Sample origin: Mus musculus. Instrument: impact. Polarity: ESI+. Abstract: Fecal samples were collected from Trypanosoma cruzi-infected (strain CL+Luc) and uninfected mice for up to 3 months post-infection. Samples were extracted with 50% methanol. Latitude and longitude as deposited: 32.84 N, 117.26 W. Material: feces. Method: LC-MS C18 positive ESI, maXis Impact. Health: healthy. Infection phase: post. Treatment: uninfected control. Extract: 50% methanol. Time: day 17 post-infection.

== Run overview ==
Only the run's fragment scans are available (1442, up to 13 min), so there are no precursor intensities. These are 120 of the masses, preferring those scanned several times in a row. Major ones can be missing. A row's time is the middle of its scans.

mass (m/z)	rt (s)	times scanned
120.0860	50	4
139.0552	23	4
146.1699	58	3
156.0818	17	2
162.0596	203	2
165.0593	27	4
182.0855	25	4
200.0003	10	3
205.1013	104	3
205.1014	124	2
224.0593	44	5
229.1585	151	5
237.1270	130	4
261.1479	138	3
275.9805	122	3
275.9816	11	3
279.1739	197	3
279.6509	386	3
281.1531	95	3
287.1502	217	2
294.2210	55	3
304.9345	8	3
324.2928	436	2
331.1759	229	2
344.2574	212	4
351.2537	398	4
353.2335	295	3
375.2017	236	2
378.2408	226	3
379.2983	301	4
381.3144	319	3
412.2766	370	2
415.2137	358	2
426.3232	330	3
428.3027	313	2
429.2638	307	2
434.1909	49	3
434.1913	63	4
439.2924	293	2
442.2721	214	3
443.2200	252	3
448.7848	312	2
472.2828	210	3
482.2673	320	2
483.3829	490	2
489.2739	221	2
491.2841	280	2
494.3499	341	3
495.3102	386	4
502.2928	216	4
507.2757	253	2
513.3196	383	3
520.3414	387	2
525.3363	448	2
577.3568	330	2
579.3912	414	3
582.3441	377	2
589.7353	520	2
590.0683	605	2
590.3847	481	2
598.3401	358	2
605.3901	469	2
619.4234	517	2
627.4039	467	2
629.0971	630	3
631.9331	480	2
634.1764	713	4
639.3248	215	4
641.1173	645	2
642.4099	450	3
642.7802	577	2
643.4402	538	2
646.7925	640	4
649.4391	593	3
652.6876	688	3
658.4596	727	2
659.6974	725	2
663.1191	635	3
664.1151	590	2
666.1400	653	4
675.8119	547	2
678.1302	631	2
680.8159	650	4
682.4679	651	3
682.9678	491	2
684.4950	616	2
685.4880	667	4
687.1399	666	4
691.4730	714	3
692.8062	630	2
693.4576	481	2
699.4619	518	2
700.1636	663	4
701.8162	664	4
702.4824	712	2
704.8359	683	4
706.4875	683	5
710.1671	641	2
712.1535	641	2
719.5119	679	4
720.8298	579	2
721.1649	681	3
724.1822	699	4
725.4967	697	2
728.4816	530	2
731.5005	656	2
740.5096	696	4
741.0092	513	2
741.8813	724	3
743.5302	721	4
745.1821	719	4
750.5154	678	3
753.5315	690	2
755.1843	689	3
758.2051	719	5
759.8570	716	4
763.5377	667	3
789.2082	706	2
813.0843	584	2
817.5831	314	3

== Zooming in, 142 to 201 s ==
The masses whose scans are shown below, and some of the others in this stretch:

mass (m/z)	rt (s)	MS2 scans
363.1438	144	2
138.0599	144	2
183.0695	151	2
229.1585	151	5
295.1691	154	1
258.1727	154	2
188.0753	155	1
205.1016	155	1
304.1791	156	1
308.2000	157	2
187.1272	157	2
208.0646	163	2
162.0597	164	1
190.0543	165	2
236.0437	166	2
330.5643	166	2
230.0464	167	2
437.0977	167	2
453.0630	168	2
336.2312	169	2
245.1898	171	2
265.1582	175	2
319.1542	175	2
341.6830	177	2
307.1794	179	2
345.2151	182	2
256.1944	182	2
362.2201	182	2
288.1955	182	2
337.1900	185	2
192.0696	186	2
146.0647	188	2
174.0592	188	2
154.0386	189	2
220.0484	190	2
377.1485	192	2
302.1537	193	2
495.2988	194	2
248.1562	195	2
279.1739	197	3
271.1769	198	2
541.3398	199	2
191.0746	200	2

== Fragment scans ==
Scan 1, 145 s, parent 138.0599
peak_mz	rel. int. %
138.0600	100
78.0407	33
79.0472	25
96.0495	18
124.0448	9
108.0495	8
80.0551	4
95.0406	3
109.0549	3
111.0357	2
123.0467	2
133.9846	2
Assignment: Losses from the precursor: CH2O to 108.0495, C2H2O to 96.0495. No confident formula. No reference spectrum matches.

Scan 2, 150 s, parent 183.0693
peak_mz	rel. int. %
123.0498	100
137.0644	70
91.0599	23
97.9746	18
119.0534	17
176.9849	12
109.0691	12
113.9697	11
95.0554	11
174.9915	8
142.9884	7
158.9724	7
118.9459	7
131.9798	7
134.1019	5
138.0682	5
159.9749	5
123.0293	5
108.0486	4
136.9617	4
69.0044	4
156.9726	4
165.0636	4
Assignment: Losses from the precursor: CH2O2 to 137.0644, CH2O2 + H2O to 119.0534, C2H2O3 to 109.0691. No confident formula. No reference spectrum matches.

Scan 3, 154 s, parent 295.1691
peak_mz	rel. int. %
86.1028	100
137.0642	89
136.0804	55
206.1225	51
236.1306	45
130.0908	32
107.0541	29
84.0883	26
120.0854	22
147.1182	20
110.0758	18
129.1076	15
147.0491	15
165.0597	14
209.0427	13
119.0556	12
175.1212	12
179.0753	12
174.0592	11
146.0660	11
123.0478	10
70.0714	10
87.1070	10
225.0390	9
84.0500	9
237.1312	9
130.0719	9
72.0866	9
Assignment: Composition C15H23N2O4+; not identified further. This scan alone may not settle the call. Much of the strong signal is not assigned to this ion.

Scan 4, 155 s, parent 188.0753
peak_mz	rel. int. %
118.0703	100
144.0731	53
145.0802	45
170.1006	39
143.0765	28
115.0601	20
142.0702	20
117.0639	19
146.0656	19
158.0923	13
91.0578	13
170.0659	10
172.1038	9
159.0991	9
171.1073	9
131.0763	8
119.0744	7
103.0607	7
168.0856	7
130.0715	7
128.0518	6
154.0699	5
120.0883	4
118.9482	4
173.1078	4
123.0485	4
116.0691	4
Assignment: Losses from the precursor: C2H2O to 146.0656, CH2O2 to 142.0702. No confident formula. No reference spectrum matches.

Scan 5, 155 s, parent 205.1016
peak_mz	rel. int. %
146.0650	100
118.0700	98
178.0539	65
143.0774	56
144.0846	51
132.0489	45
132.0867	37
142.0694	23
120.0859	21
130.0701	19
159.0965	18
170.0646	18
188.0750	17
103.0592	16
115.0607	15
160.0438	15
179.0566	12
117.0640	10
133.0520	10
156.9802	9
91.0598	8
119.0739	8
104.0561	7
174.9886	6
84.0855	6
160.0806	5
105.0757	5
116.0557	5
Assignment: Losses from the precursor: NH3 to 188.0750, H2O + NH3 to 170.0646, CH2O2 to 159.0965, C2H5NO2 to 130.0701. No confident formula. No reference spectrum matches.

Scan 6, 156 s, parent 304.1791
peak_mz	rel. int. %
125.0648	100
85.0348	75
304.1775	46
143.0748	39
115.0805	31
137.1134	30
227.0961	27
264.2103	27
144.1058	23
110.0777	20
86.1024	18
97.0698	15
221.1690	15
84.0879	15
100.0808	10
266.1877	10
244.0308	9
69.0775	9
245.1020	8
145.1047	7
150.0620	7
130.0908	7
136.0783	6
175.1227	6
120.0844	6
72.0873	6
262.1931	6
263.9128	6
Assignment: Composition C14H26NO6+; not identified further. Much of the strong signal is not assigned to this ion.

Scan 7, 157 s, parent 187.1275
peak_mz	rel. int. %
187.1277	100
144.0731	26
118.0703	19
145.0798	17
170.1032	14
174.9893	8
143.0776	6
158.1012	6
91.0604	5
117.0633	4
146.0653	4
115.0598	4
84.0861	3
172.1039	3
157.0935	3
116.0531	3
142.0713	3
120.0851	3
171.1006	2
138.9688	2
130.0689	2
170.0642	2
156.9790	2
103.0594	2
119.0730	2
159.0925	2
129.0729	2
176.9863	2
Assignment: Losses from the precursor: C3H6 to 145.0798. Candidate ion formulas, none certain: C9H19N2S+, score 0.79. The first would be C9H18N2S as [M+H]+. Assuming C9H19N2S+: assigned ions: 158.1012 C8H16NS+, 145.0798 C6H13N2S+, 130.0689 C6H12NS+, 129.0729 C7H13S+, 120.0851 C5H14NS+, 118.0703 C5H12NS+, 116.0531 C5H10NS+, 103.0594 C5H11S+. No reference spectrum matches.

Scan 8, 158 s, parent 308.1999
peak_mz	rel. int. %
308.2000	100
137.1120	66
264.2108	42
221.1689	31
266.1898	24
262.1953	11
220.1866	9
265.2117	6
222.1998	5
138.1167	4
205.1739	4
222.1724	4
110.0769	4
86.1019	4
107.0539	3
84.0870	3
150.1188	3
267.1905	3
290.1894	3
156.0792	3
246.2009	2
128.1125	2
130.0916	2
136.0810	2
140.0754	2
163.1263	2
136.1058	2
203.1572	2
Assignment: Best ion formula, uncertain: C16H26N3O3+. This scan alone may not settle the call.

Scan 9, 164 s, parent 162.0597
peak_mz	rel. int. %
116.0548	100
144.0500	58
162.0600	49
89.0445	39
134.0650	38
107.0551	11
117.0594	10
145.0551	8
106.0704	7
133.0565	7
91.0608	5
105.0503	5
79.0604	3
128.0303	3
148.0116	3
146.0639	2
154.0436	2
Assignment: Likely formula C6H11NO2S ([M+H]+, ion C6H12NO2S+). This scan alone may not settle the call. (p = 0.76).
Peak assignments: 162.0600 C6H12NO2S+ (precursor); 144.0500 C6H10NOS+ (loss of H2O); 134.0650 C5H12NOS+ (loss of CO); 116.0548 C5H10NS+ (loss of CH2O2); 106.0704 C4H12NS+ (loss of C2O2)

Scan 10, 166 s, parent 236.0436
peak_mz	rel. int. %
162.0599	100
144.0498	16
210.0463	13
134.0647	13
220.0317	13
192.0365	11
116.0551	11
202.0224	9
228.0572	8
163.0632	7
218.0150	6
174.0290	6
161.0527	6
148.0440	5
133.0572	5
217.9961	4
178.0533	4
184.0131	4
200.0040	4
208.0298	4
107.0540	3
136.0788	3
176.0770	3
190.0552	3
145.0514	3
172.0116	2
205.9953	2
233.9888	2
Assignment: Candidate ion formulas, none certain: C8H14NO3S2+, score 0.09. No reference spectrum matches.

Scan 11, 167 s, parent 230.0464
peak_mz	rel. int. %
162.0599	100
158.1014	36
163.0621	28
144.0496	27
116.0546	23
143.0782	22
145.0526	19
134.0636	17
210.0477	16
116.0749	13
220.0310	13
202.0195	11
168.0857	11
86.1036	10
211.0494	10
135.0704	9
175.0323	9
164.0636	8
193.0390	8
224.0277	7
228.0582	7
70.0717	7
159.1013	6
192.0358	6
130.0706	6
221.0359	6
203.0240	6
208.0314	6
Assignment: Likely formula C7H13NO4S ([M+Na]+, ion C7H13NNaO4S+). (p = 0.76). Class: Carboxylic acids and derivatives. Another ion of the same compound would help confirm this.
Peak assignments: 162.0599 C6H12NO2S+ (loss of CHNaO2); 144.0496 C6H10NOS+ (loss of CH3NaO3); 134.0636 C5H12NOS+ (loss of C2HNaO3); 116.0546 C5H10NS+

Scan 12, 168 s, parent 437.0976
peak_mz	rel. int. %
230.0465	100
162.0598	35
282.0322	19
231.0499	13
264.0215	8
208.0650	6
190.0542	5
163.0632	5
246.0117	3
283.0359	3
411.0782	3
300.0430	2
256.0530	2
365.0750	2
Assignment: Best ion formula, uncertain: C20H18N2NaO8+. (p = 0.87).
Peak assignments: 230.0465 C12H8NO4+

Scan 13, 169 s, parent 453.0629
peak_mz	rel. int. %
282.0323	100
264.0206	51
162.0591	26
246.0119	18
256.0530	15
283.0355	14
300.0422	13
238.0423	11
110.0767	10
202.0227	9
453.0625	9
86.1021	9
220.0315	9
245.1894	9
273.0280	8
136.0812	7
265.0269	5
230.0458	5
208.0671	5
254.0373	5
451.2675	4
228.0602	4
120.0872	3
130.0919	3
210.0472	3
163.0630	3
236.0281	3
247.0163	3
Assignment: Candidate ion formulas, none certain: C18H17N2O10S+, score 0.17. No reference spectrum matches.

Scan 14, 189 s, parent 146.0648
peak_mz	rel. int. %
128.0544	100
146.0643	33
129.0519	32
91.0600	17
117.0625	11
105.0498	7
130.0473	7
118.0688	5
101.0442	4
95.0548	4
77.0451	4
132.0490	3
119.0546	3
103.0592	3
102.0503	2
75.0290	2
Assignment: Likely formula C6H11NOS ([M+H]+, ion C6H12NOS+). This scan alone may not settle the call. (p = 0.79).
Peak assignments: 146.0643 C6H12NOS+ (precursor); 128.0544 C6H10NS+ (loss of H2O)

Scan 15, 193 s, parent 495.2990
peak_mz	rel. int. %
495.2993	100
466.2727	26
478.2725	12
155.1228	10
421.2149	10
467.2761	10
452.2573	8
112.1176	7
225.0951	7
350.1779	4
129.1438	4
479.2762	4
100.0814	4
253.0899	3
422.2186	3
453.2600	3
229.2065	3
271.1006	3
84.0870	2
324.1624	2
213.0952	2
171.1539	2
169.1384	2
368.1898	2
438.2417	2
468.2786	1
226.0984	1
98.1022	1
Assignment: Likely formula C28H38N4O4 ([M+H]+, ion C28H39N4O4+). (p = 0.77). Class: Macrolactams.
Ranked candidates for C28H38N4O4 [M+H]+: O=C1CC2NCCCNCCCCN(CCCN1)C(=O)CCc1ccc(O)c(c1)Oc1ccc2cc1 (in silico) 0.17; something else 0.83
Peak assignments: 495.2993 C28H39N4O4+ (precursor); 478.2725 C28H36N3O4+ (loss of NH3); 466.2727 C27H36N3O4+ (loss of CH3N); 452.2573 C26H34N3O4+ (loss of C2H5N); 438.2417 C25H32N3O4+ (loss of C3H7N); 421.2149 C25H29N2O4+ (loss of C3H10N2); 368.1898 C22H26NO4+; 350.1779 C22H24NO3+; 324.1624 C20H22NO3+

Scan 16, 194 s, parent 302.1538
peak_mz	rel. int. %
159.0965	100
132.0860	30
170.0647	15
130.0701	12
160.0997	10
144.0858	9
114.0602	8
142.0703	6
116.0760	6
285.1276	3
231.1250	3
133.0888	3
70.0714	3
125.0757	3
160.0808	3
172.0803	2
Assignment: Best ion formula, uncertain: C16H20N3O3+. This scan alone may not settle the call. Much of the strong signal is not assigned to this ion.

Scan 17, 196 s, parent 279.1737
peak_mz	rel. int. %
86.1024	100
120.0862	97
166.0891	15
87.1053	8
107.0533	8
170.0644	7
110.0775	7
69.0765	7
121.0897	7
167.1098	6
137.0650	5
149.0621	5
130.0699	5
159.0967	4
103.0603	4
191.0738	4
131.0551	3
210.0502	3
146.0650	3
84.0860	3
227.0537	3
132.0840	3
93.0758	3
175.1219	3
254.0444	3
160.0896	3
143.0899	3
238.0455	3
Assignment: Best ion formula, uncertain: C15H23N2O3+. This scan alone may not settle the call. Much of the strong signal is not assigned to this ion.

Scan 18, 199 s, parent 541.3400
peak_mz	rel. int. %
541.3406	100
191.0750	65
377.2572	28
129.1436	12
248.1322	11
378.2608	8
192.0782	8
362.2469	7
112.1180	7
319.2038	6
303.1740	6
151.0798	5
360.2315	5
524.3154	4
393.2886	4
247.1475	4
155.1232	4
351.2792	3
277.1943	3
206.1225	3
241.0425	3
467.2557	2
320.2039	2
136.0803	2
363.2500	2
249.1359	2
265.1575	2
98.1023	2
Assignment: Best ion formula, uncertain: C30H45N4O5+. (p = 0.69).
Peak assignments: 541.3406 C30H45N4O5+ (precursor); 524.3154 C30H42N3O5+ (loss of NH3); 393.2886 C21H37N4O3+; 377.2572 C20H33N4O3+; 319.2038 C18H27N2O3+

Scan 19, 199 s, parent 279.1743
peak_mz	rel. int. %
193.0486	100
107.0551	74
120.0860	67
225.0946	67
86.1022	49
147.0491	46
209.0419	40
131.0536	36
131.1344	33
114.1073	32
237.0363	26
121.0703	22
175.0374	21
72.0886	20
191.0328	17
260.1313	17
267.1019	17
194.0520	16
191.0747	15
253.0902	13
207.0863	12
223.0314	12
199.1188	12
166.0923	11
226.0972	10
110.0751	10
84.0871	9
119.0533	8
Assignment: Best ion formula, uncertain: C15H23N2O3+. This scan alone may not settle the call. Much of the strong signal is not assigned to this ion.

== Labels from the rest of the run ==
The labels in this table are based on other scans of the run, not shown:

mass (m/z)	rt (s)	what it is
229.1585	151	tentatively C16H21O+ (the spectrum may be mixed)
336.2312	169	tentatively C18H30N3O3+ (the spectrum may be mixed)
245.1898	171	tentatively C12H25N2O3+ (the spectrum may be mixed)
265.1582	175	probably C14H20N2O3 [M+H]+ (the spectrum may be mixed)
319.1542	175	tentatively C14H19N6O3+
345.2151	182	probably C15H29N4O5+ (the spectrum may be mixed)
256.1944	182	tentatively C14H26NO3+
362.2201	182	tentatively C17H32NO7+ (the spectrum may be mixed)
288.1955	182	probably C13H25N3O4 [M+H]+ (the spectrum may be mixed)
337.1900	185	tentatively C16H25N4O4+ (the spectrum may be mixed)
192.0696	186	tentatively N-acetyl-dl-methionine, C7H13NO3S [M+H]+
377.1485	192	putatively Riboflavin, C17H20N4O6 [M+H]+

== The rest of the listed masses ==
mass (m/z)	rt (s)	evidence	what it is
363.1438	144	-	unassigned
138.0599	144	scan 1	unassigned
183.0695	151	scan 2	unassigned
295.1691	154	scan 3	probably C15H23N2O4+ (the spectrum may be mixed)
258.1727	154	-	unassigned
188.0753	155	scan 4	unassigned
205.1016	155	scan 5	unassigned
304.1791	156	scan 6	probably C14H26NO6+ (the spectrum may be mixed)
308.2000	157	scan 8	tentatively C16H26N3O3+
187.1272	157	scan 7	unassigned
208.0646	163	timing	probably [M+H]+ of the molecule that gives 230.0464 (C7H13NO4S)
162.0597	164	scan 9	probably C6H11NO2S [M+H]+
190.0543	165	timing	probably [M+H-H2O]+ of the molecule that gives 230.0464 (C7H13NO4S)
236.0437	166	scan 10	unassigned
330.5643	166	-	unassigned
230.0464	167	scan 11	probably C7H13NO4S [M+Na]+
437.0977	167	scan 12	tentatively C20H18N2NaO8+
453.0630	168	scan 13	unassigned
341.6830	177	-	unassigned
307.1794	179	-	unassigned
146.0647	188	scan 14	probably C6H11NOS [M+H]+
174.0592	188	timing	probably [M+H-H2O]+ of the molecule that gives 192.0696 (tentatively N-acetyl-dl-methionine)
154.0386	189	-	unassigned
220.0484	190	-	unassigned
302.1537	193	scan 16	tentatively C16H20N3O3+ (the spectrum may be mixed)
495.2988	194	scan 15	probably C28H38N4O4 [M+H]+
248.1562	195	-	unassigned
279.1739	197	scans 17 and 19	tentatively C15H23N2O3+ (the spectrum may be mixed)
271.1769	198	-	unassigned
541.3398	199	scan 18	tentatively C30H45N4O5+
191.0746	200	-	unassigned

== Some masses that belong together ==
- At 167 s, 3 masses probably come from one molecule, C7H13NO4S: 230.0464 [M+Na]+, 208.0646 [M+H]+ and 190.0543 [M+H-H2O]+.
- At 186 s, 2 masses probably come from one molecule, tentatively N-acetyl-dl-methionine (C7H13NO3S): 192.0696 [M+H]+ and 174.0592 [M+H-H2O]+.